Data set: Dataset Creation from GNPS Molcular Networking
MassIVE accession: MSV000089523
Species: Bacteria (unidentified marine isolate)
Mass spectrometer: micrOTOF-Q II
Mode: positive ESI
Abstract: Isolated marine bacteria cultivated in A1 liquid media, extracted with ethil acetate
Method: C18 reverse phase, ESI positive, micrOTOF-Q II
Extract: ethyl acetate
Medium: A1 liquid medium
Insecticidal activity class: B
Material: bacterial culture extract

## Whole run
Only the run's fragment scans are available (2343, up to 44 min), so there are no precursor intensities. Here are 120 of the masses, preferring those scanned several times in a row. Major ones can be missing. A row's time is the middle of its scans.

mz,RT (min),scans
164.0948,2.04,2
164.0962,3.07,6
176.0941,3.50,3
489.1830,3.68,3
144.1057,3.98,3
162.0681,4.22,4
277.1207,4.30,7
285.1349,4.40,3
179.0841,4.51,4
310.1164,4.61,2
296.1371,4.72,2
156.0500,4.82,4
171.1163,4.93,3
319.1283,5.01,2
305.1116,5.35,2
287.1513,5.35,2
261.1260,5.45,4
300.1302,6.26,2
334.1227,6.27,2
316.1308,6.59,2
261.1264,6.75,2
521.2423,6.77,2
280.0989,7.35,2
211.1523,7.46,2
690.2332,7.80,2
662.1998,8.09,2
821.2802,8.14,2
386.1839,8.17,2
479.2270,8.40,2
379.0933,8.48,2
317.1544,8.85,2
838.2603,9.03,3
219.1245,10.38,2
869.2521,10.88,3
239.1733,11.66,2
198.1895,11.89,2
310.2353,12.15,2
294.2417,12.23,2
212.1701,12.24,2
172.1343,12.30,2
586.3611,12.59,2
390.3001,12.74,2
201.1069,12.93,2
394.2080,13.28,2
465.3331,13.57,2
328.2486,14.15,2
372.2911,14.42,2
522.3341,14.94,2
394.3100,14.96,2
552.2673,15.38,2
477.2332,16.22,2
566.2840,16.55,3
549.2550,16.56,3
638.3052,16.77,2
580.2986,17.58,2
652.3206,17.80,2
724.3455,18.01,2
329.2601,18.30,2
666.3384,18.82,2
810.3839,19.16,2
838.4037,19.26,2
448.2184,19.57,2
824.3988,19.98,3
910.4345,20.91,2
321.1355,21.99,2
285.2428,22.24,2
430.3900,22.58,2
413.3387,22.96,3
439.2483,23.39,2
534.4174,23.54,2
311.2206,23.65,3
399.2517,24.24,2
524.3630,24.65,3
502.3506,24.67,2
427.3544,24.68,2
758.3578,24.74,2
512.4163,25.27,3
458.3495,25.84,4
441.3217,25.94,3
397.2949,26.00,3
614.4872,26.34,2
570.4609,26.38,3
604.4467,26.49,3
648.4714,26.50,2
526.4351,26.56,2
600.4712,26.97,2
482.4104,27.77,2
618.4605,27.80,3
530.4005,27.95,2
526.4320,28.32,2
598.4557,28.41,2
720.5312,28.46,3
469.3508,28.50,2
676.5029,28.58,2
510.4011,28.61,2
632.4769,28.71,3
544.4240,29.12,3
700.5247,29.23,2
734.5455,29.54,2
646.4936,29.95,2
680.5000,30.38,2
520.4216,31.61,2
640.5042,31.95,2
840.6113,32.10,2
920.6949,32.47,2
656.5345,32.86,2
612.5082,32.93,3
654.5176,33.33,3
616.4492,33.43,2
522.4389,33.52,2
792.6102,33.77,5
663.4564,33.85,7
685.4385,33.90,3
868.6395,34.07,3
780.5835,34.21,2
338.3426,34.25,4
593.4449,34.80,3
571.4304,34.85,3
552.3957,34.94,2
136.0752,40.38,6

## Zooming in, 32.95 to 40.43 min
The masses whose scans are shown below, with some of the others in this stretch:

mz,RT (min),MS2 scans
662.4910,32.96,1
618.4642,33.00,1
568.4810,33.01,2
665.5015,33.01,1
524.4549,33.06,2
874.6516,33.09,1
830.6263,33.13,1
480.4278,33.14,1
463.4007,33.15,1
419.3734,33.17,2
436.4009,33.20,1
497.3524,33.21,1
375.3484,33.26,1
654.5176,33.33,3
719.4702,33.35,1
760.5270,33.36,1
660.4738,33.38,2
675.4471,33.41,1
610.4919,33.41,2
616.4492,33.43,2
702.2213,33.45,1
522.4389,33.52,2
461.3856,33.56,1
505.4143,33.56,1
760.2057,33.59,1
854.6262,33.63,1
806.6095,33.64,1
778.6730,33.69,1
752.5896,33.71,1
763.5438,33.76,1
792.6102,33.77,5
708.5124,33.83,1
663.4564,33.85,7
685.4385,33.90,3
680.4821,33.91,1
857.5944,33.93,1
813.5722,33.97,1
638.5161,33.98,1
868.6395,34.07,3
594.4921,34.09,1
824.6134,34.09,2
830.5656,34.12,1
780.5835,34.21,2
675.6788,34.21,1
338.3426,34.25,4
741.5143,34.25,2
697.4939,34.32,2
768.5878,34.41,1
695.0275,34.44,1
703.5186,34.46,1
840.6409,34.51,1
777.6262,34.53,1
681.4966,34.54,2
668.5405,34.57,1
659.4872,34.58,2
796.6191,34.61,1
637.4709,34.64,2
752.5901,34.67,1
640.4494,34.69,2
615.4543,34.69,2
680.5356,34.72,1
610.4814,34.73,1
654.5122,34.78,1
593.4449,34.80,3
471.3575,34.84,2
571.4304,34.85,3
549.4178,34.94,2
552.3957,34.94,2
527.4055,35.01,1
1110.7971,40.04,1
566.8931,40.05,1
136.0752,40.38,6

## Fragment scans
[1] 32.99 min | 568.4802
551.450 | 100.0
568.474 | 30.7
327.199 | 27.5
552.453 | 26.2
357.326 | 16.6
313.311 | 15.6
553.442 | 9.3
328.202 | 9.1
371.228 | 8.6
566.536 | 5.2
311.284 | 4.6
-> Ion C30H66NO8+, likely [M+NH4]+ of C30H62O8; structure open. Class: Organooxygen compounds.
Fragment ions:
327.199 = C14H31O8+
551.450 = C30H63O8+ loss of NH3
568.474 = precursor
Chance of each structure for C30H62O8 [M+NH4]+:
CCCCCCCCCCCCCCCCOCCOCCOCCOCCOCCOCCOCCO, p=52%
CCCCCCCCC(CCCCCC)COCCOCCOCCOCCOCCOCCOCCO, p=4%
not listed, p=44%

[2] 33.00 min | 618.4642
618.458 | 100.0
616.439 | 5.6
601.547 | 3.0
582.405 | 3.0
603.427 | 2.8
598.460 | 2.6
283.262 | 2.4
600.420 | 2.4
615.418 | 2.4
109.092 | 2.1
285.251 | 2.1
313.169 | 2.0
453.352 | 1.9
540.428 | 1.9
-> Neutral losses: HF to 598.460. No confident formula. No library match.

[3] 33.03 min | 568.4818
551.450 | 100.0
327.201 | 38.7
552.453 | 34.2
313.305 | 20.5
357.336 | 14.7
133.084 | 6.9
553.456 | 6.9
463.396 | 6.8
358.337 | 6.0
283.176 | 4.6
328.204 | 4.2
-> Tentatively CCCCCCCCCCCCCCCCOCCOCCOCCOCCOCCOCCOCCO or a related isomer (C30H62O8, [M+NH4]+). Class: Organooxygen compounds.
Fragment ions:
283.176 = C12H27O7+
327.201 = C14H31O8+
463.396 = C26H55O6+ loss of C4H11NO2
551.450 = C30H63O8+ loss of NH3

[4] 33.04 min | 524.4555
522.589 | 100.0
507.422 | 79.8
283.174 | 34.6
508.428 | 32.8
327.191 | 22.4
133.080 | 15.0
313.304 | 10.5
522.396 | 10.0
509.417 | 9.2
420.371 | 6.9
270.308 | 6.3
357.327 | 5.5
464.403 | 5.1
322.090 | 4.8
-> The ion is C28H62NO7+. A better scan would help confirm this.

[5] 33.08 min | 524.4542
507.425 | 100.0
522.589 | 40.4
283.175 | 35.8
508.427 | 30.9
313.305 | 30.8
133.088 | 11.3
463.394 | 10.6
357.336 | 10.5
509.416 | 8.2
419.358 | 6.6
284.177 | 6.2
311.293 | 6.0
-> Ion C28H62NO7+, likely [M+NH4]+ of C28H58O7; structure open. Class: Organooxygen compounds.
Fragment ions:
283.175 = C12H27O7+
463.394 = C26H55O6+ loss of C2H7NO
507.425 = C28H59O7+ loss of NH3
Chance of each structure for C28H58O7 [M+NH4]+:
CCCCCCCCCCCCCCCCOCCOCCOCCOCCOCCOCCO, p=52%
not listed, p=48%

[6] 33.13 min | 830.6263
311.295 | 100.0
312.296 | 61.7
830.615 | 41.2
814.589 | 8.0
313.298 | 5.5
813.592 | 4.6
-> Tentatively CCCCCCCCCCCCCCCCCC(=O)OCCOCCOCCOCCOCCOCCOCCOCCOCCOCCOCCOCCO or a related isomer (C42H84O14, [M+NH4]+). Class: Fatty Acyls.
Fragment ions:
311.295 = C20H39O2+
813.592 = C42H85O14+ loss of NH3
814.589 = C41H84NO14+ loss of CH4
830.615 = precursor

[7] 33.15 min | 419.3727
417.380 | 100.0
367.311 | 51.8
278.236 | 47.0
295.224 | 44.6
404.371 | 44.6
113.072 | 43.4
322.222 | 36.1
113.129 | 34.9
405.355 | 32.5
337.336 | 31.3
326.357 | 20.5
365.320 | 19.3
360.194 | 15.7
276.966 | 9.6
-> Best ion formula, uncertain: C24H51O5+. Another ion of the same compound would help confirm this. Some main peaks are unassigned, so the spectrum may be mixed.

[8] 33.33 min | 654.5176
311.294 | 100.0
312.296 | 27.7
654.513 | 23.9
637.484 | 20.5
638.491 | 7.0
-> [M+NH4]+ of C34H68O10; probably CCCCCCCCCCCCCCCCCC(=O)OCCOCCOCCOCCOCCOCCOCCOCCO or a near isomer. Class: Fatty Acyls.
Fragment ions:
311.294 = C20H39O2+
637.484 = C34H69O10+ loss of NH3
654.513 = precursor

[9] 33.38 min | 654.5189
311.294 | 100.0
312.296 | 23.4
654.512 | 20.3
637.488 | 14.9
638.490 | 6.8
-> [M+NH4]+ of C34H68O10; probably CCCCCCCCCCCCCCCCCC(=O)OCCOCCOCCOCCOCCOCCOCCOCCO or a near isomer. Class: Fatty Acyls.
Fragment ions:
311.294 = C20H39O2+
637.488 = C34H69O10+ loss of NH3
654.512 = precursor

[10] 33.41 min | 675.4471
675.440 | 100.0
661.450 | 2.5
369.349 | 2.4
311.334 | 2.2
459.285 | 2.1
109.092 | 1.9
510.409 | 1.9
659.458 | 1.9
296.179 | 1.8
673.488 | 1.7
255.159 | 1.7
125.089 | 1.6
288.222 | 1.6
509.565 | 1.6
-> Appears at about the same time as scan 8, and together they fit one molecule, C34H68O10, as [M+NH4]+ there and [M+K]+ here. That would make the ion C34H68KO10+.

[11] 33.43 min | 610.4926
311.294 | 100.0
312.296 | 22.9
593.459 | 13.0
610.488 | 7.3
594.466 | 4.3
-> Tentatively CCCCCCCCCCCCCCCCCC(=O)OCCOCCOCCOCCOCCOCCOCCO or a related isomer (C32H64O9, [M+NH4]+). Class: Fatty Acyls.
Fragment ions:
311.294 = C20H39O2+
593.459 = C32H65O9+ loss of NH3
610.488 = precursor

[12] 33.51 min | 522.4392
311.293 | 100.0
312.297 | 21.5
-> The ion is C28H60NO7+. Some main peaks are unassigned, so the spectrum may be mixed.

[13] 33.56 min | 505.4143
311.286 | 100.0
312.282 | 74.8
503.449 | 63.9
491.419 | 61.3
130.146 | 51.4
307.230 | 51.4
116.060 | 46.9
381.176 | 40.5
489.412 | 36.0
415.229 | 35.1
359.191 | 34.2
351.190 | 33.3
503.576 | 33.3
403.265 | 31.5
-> Best ion formula, uncertain: C28H57O7+. Another ion of the same compound would help confirm this. Some main peaks are unassigned, so the spectrum may be mixed.

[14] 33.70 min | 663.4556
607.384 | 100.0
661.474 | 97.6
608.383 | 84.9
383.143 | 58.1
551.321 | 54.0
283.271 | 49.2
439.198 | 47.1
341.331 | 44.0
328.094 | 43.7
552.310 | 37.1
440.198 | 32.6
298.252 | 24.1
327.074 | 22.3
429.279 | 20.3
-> Tentatively Tris(2,4-di-tert-butylphenyl)phosphate, CC(C)(C)c1ccc(OP(=O)(Oc2ccc(C(C)(C)C)cc2C(C)(C)C)Oc2ccc(C(C)(C)C)cc2C(C)(C)C)c(C(C)(C)C)c1 or a related isomer (C42H63O4P, [M+H]+).

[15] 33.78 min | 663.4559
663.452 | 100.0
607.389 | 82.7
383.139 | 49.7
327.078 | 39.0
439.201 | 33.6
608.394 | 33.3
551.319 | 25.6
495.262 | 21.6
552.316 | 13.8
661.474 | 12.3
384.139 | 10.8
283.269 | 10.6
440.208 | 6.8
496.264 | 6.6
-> Likely Tris(2,4-di-tert-butylphenyl)phosphate, CC(C)(C)c1ccc(OP(=O)(Oc2ccc(C(C)(C)C)cc2C(C)(C)C)Oc2ccc(C(C)(C)C)cc2C(C)(C)C)c(C(C)(C)C)c1 (C42H63O4P, [M+H]+). Class: Organic phosphoric acids and derivatives.
Fragment ions:
383.139 = C22H24O4P+
439.201 = C26H32O4P+
495.262 = C30H40O4P+ loss of C12H24
607.389 = C38H56O4P+ loss of C4H8
663.452 = precursor
Chance of each structure for C42H63O4P [M+H]+:
Tris(2,4-di-tert-butylphenyl)phosphate, CC(C)(C)c1ccc(OP(=O)(Oc2ccc(C(C)(C)C)cc2C(C)(C)C)Oc2ccc(C(C)(C)C)cc2C(C)(C)C)c(C(C)(C)C)c1, p=74%
not listed, p=26%

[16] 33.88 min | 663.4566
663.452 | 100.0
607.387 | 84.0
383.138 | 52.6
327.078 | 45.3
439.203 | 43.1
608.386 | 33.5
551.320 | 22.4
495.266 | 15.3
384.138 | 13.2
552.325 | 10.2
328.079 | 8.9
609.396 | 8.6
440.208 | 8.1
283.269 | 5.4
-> Likely Tris(2,4-di-tert-butylphenyl)phosphate, CC(C)(C)c1ccc(OP(=O)(Oc2ccc(C(C)(C)C)cc2C(C)(C)C)Oc2ccc(C(C)(C)C)cc2C(C)(C)C)c(C(C)(C)C)c1 (C42H63O4P, [M+H]+). Class: Organic phosphoric acids and derivatives.
Fragment ions:
383.138 = C22H24O4P+
439.203 = C26H32O4P+
495.266 = C30H40O4P+ loss of C12H24
551.320 = C34H48O4P+ loss of C8H16
607.387 = C38H56O4P+ loss of C4H8
663.452 = precursor
Chance of each structure for C42H63O4P [M+H]+:
Tris(2,4-di-tert-butylphenyl)phosphate, CC(C)(C)c1ccc(OP(=O)(Oc2ccc(C(C)(C)C)cc2C(C)(C)C)Oc2ccc(C(C)(C)C)cc2C(C)(C)C)c(C(C)(C)C)c1, p=80%
not listed, p=20%

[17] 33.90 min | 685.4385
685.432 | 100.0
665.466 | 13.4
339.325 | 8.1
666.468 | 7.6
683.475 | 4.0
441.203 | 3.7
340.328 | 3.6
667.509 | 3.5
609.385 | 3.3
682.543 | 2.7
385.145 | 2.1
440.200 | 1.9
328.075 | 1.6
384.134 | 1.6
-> Appears at about the same time as scan 15, and the two masses fit one molecule, C42H63O4P, as [M+H]+ there and [M+Na]+ here. That would make the ion C42H63NaO4P+.

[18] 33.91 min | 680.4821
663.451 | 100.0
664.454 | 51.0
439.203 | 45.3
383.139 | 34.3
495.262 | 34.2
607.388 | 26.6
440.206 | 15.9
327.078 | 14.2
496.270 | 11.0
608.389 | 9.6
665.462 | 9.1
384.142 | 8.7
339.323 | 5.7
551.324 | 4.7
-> Comes out with scan 15, and together they fit one molecule, C42H63O4P, as [M+H]+ there and [M+NH4]+ here. The ion is then C42H67NO4P+.
Fragment ions:
383.139 = C22H24O4P+
439.203 = C26H32O4P+
495.262 = C30H40O4P+ loss of C12H27N
551.324 = C34H48O4P+ loss of C8H19N
607.388 = C38H56O4P+ loss of C4H11N
663.451 = C42H64O4P+ loss of NH3
664.454 = C41H63NO4P+ loss of CH4

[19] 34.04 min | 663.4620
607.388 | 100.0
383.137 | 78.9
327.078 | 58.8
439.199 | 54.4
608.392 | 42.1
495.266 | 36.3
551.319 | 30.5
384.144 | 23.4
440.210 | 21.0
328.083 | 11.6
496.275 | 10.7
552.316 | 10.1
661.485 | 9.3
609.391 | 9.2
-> Likely Tris(2,4-di-tert-butylphenyl)phosphate, CC(C)(C)c1ccc(OP(=O)(Oc2ccc(C(C)(C)C)cc2C(C)(C)C)Oc2ccc(C(C)(C)C)cc2C(C)(C)C)c(C(C)(C)C)c1 (C42H63O4P, [M+H]+). Class: Organic phosphoric acids and derivatives.
Fragment ions:
383.137 = C22H24O4P+
439.199 = C26H32O4P+
495.266 = C30H40O4P+ loss of C12H24
607.388 = C38H56O4P+ loss of C4H8
Chance of each structure for C42H63O4P [M+H]+:
Tris(2,4-di-tert-butylphenyl)phosphate, CC(C)(C)c1ccc(OP(=O)(Oc2ccc(C(C)(C)C)cc2C(C)(C)C)Oc2ccc(C(C)(C)C)cc2C(C)(C)C)c(C(C)(C)C)c1, p=72%
not listed, p=28%

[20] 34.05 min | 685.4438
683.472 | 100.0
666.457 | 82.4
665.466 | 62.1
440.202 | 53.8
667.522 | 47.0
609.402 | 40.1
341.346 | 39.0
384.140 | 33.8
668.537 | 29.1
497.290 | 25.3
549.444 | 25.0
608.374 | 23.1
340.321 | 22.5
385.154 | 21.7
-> This mass peaks at the same time as that of scan 15, and together they fit one molecule, C42H63O4P, as [M+H]+ there and [M+Na]+ here. The ion is then C42H63NaO4P+.

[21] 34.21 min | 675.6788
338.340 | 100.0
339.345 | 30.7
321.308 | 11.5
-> The ion is C44H87N2O2+. Class: Fatty Acyls.
Fragment ions:
338.340 = C22H44NO+

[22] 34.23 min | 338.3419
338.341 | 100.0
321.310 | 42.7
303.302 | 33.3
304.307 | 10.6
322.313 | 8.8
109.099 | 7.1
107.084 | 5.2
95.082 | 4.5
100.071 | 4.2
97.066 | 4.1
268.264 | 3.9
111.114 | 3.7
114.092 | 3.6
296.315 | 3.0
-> The ion is C22H44NO+.
Fragment ions:
97.066 = C6H9O+
107.084 = C8H11+
109.099 = C8H13+
114.092 = C6H12NO+
268.264 = C17H34NO+ loss of C5H10
303.302 = C22H39+ loss of H2O + NH3
321.310 = C22H41O+ loss of NH3
338.341 = precursor

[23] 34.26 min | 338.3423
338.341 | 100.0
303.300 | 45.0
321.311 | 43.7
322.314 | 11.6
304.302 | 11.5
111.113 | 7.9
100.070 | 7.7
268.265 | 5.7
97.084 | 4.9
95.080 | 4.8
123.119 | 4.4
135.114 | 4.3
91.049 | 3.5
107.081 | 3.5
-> Probably FA 22:1 amide, C22H43NO, as [M+H]+.
Fragment ions:
268.265 = C17H34NO+ loss of C5H10
303.300 = C22H39+ loss of H2O + NH3
321.311 = C22H41O+ loss of NH3
338.341 = precursor

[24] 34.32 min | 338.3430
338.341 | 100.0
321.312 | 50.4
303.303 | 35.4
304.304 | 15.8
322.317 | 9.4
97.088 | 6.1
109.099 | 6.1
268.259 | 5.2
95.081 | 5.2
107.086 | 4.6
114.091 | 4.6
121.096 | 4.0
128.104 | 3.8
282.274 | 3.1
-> Probably FA 22:1 amide, C22H43NO, as [M+H]+.
Fragment ions:
107.086 = C8H11+
109.099 = C8H13+
114.091 = C6H12NO+
303.303 = C22H39+ loss of H2O + NH3
321.312 = C22H41O+ loss of NH3
338.341 = precursor

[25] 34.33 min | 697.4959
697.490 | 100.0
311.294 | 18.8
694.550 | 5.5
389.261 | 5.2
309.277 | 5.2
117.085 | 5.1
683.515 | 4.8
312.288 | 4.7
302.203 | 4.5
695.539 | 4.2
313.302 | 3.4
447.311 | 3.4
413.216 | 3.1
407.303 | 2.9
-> No confident formula. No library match.

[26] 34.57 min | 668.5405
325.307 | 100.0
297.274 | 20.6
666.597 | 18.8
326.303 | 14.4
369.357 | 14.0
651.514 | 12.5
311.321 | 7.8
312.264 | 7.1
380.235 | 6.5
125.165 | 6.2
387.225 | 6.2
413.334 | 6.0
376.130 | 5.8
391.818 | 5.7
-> Neutral losses: NH3 to 651.514. Ranked ion formulas (unconfirmed): C41H70N3O4+ 0.09. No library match.

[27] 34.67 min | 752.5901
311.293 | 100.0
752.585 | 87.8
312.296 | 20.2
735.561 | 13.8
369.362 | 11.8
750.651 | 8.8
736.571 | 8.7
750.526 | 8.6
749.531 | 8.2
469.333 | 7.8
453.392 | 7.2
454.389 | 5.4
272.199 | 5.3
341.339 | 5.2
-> Neutral losses: NH3 to 735.561. Ranked ion formulas (unconfirmed): C44H83NO6P+ 0.20. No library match.

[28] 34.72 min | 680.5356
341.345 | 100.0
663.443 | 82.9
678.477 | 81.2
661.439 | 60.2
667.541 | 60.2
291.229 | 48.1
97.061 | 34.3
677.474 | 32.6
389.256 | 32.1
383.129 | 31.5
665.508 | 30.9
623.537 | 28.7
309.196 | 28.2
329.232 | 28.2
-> No confident formula. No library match.

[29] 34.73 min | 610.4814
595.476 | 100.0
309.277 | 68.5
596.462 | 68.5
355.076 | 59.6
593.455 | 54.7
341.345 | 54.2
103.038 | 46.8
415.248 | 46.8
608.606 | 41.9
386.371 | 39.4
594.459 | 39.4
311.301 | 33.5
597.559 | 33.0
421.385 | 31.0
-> Neutral losses: NH3 to 593.455. Low-mass fragments fit 103.038 C4H7O3+. No confident formula. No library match.

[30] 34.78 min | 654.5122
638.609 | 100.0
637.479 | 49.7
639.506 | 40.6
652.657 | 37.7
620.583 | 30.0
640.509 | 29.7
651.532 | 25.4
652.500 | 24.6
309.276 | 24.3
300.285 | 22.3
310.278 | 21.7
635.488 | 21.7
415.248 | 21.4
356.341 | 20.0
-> Neutral losses: NH3 to 637.479. No confident formula. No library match.

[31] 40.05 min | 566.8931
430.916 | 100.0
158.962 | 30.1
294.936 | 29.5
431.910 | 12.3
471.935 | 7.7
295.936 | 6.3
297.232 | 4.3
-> Likely salt cluster ion.

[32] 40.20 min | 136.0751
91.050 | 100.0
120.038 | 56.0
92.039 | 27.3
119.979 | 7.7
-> Best ion formula, uncertain: C8H10NO+. Some main peaks are unassigned, so the spectrum may be mixed.

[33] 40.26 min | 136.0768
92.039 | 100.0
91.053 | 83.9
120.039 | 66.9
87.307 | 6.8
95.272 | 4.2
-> Best ion formula, uncertain: C8H10NO+. Some main peaks are unassigned, so the spectrum may be mixed.

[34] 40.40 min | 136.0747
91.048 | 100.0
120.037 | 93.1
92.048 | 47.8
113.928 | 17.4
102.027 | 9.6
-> Best ion formula, uncertain: C8H10NO+. A better scan would help confirm this. Some main peaks are unassigned, so the spectrum may be mixed.

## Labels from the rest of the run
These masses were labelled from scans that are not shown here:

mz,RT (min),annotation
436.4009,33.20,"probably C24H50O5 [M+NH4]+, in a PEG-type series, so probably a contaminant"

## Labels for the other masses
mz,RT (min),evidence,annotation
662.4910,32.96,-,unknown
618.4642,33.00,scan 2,unknown
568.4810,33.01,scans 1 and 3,"tentatively CCCCCCCCCCCCCCCCOCCOCCOCCOCCOCCOCCOCCO or an isomer, C30H62O8 [M+NH4]+, usually a lab contaminant"
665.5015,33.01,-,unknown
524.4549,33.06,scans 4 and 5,"probably C28H58O7 [M+NH4]+, in a PEG-type series, so probably a contaminant"
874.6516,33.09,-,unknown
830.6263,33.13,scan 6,"tentatively CCCCCCCCCCCCCCCCCC(=O)OCCOCCOCCOCCOCCOCCOCCOCCOCCOCCOCCOCCO or an isomer, C42H84O14 [M+NH4]+, usually a lab contaminant"
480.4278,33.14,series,"probably a PEG-type polymer or detergent, in a series 44.026 Da apart in neutral mass"
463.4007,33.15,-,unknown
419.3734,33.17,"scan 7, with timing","probably [M+H]+ of the molecule that gives 436.4009 (C24H50O5), in a PEG-type series, so probably a contaminant"
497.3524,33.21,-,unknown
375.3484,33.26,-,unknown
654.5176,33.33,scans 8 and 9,"likely CCCCCCCCCCCCCCCCCC(=O)OCCOCCOCCOCCOCCOCCOCCOCCO or an isomer, C34H68O10 [M+NH4]+, usually a lab contaminant"
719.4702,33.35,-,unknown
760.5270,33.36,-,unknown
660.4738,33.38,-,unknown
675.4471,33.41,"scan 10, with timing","probably [M+K]+ of the molecule that gives 654.5176 (C34H68O10), usually a lab contaminant"
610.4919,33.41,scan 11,"tentatively CCCCCCCCCCCCCCCCCC(=O)OCCOCCOCCOCCOCCOCCOCCO or an isomer, C32H64O9 [M+NH4]+, usually a lab contaminant"
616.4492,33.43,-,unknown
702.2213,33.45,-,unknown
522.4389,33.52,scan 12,probably C28H60NO7+ (the spectrum may be mixed)
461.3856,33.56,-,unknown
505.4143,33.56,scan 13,tentatively C28H57O7+ (the spectrum may be mixed)
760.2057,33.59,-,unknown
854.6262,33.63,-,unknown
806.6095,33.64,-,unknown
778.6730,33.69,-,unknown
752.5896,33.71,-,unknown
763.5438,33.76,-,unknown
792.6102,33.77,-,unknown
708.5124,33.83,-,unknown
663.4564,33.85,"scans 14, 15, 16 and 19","likely Tris(2,4-di-tert-butylphenyl)phosphate, C42H63O4P [M+H]+, usually a lab contaminant"
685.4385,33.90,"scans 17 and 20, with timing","probably [M+Na]+ of the molecule that gives 663.4564 (likely Tris(2,4-di-tert-butylphenyl)phosphate), usually a lab contaminant"
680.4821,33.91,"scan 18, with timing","probably [M+NH4]+ of the molecule that gives 663.4564 (likely Tris(2,4-di-tert-butylphenyl)phosphate), usually a lab contaminant"
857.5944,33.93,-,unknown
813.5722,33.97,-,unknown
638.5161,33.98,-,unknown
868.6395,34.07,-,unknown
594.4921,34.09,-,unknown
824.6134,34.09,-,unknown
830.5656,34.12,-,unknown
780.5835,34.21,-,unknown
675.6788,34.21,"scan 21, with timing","probably [2M+H]+ of the molecule that gives 338.3426 (likely FA 22:1 amide), usually a lab contaminant"
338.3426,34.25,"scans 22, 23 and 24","likely FA 22:1 amide, C22H43NO [M+H]+, usually a lab contaminant"
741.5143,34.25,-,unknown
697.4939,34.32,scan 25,unknown
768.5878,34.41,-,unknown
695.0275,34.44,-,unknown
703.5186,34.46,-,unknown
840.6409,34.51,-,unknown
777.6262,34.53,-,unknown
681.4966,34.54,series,"probably a PEG-type polymer or detergent, in a series 44.026 Da apart in neutral mass"
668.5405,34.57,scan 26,unknown
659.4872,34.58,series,"probably a PEG-type polymer or detergent, in a series 44.026 Da apart in neutral mass"
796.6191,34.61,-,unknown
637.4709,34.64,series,"probably a PEG-type polymer or detergent, in a series 44.026 Da apart in neutral mass"
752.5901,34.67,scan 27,unknown
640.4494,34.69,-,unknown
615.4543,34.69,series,"probably a PEG-type polymer or detergent, in a series 44.026 Da apart in neutral mass"
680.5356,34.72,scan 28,unknown
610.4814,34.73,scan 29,unknown
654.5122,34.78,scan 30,unknown
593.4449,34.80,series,"probably a PEG-type polymer or detergent, in a series 44.026 Da apart in neutral mass"
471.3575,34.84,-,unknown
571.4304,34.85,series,"probably a PEG-type polymer or detergent, in a series 44.026 Da apart in neutral mass"
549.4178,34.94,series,"probably a PEG-type polymer or detergent, in a series 44.026 Da apart in neutral mass"
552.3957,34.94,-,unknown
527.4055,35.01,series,"probably a PEG-type polymer or detergent, in a series 44.026 Da apart in neutral mass"
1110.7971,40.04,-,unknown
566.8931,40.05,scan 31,probably a salt cluster ion
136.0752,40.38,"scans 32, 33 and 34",tentatively C8H10NO+ (the spectrum may be mixed)

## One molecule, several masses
- At 33.20 min, 2 masses probably come from one molecule, C24H50O5, in a PEG-type series, so probably a contaminant: 436.4009 [M+NH4]+ and 419.3734 [M+H]+.
- At 33.33 min, 2 masses probably come from one molecule, likely CCCCCCCCCCCCCCCCCC(=O)OCCOCCOCCOCCOCCOCCOCCOCCO or an isomer (C34H68O10), usually a lab contaminant: 654.5176 [M+NH4]+ and 675.4471 [M+K]+.
- At 33.85 min, 3 masses probably come from one molecule, likely Tris(2,4-di-tert-butylphenyl)phosphate (C42H63O4P), usually a lab contaminant: 663.4564 [M+H]+, 685.4385 [M+Na]+ and 680.4821 [M+NH4]+.
- At 34.25 min, 2 masses probably come from one molecule, likely FA 22:1 amide (C22H43NO), usually a lab contaminant: 338.3426 [M+H]+ and 675.6788 [2M+H]+.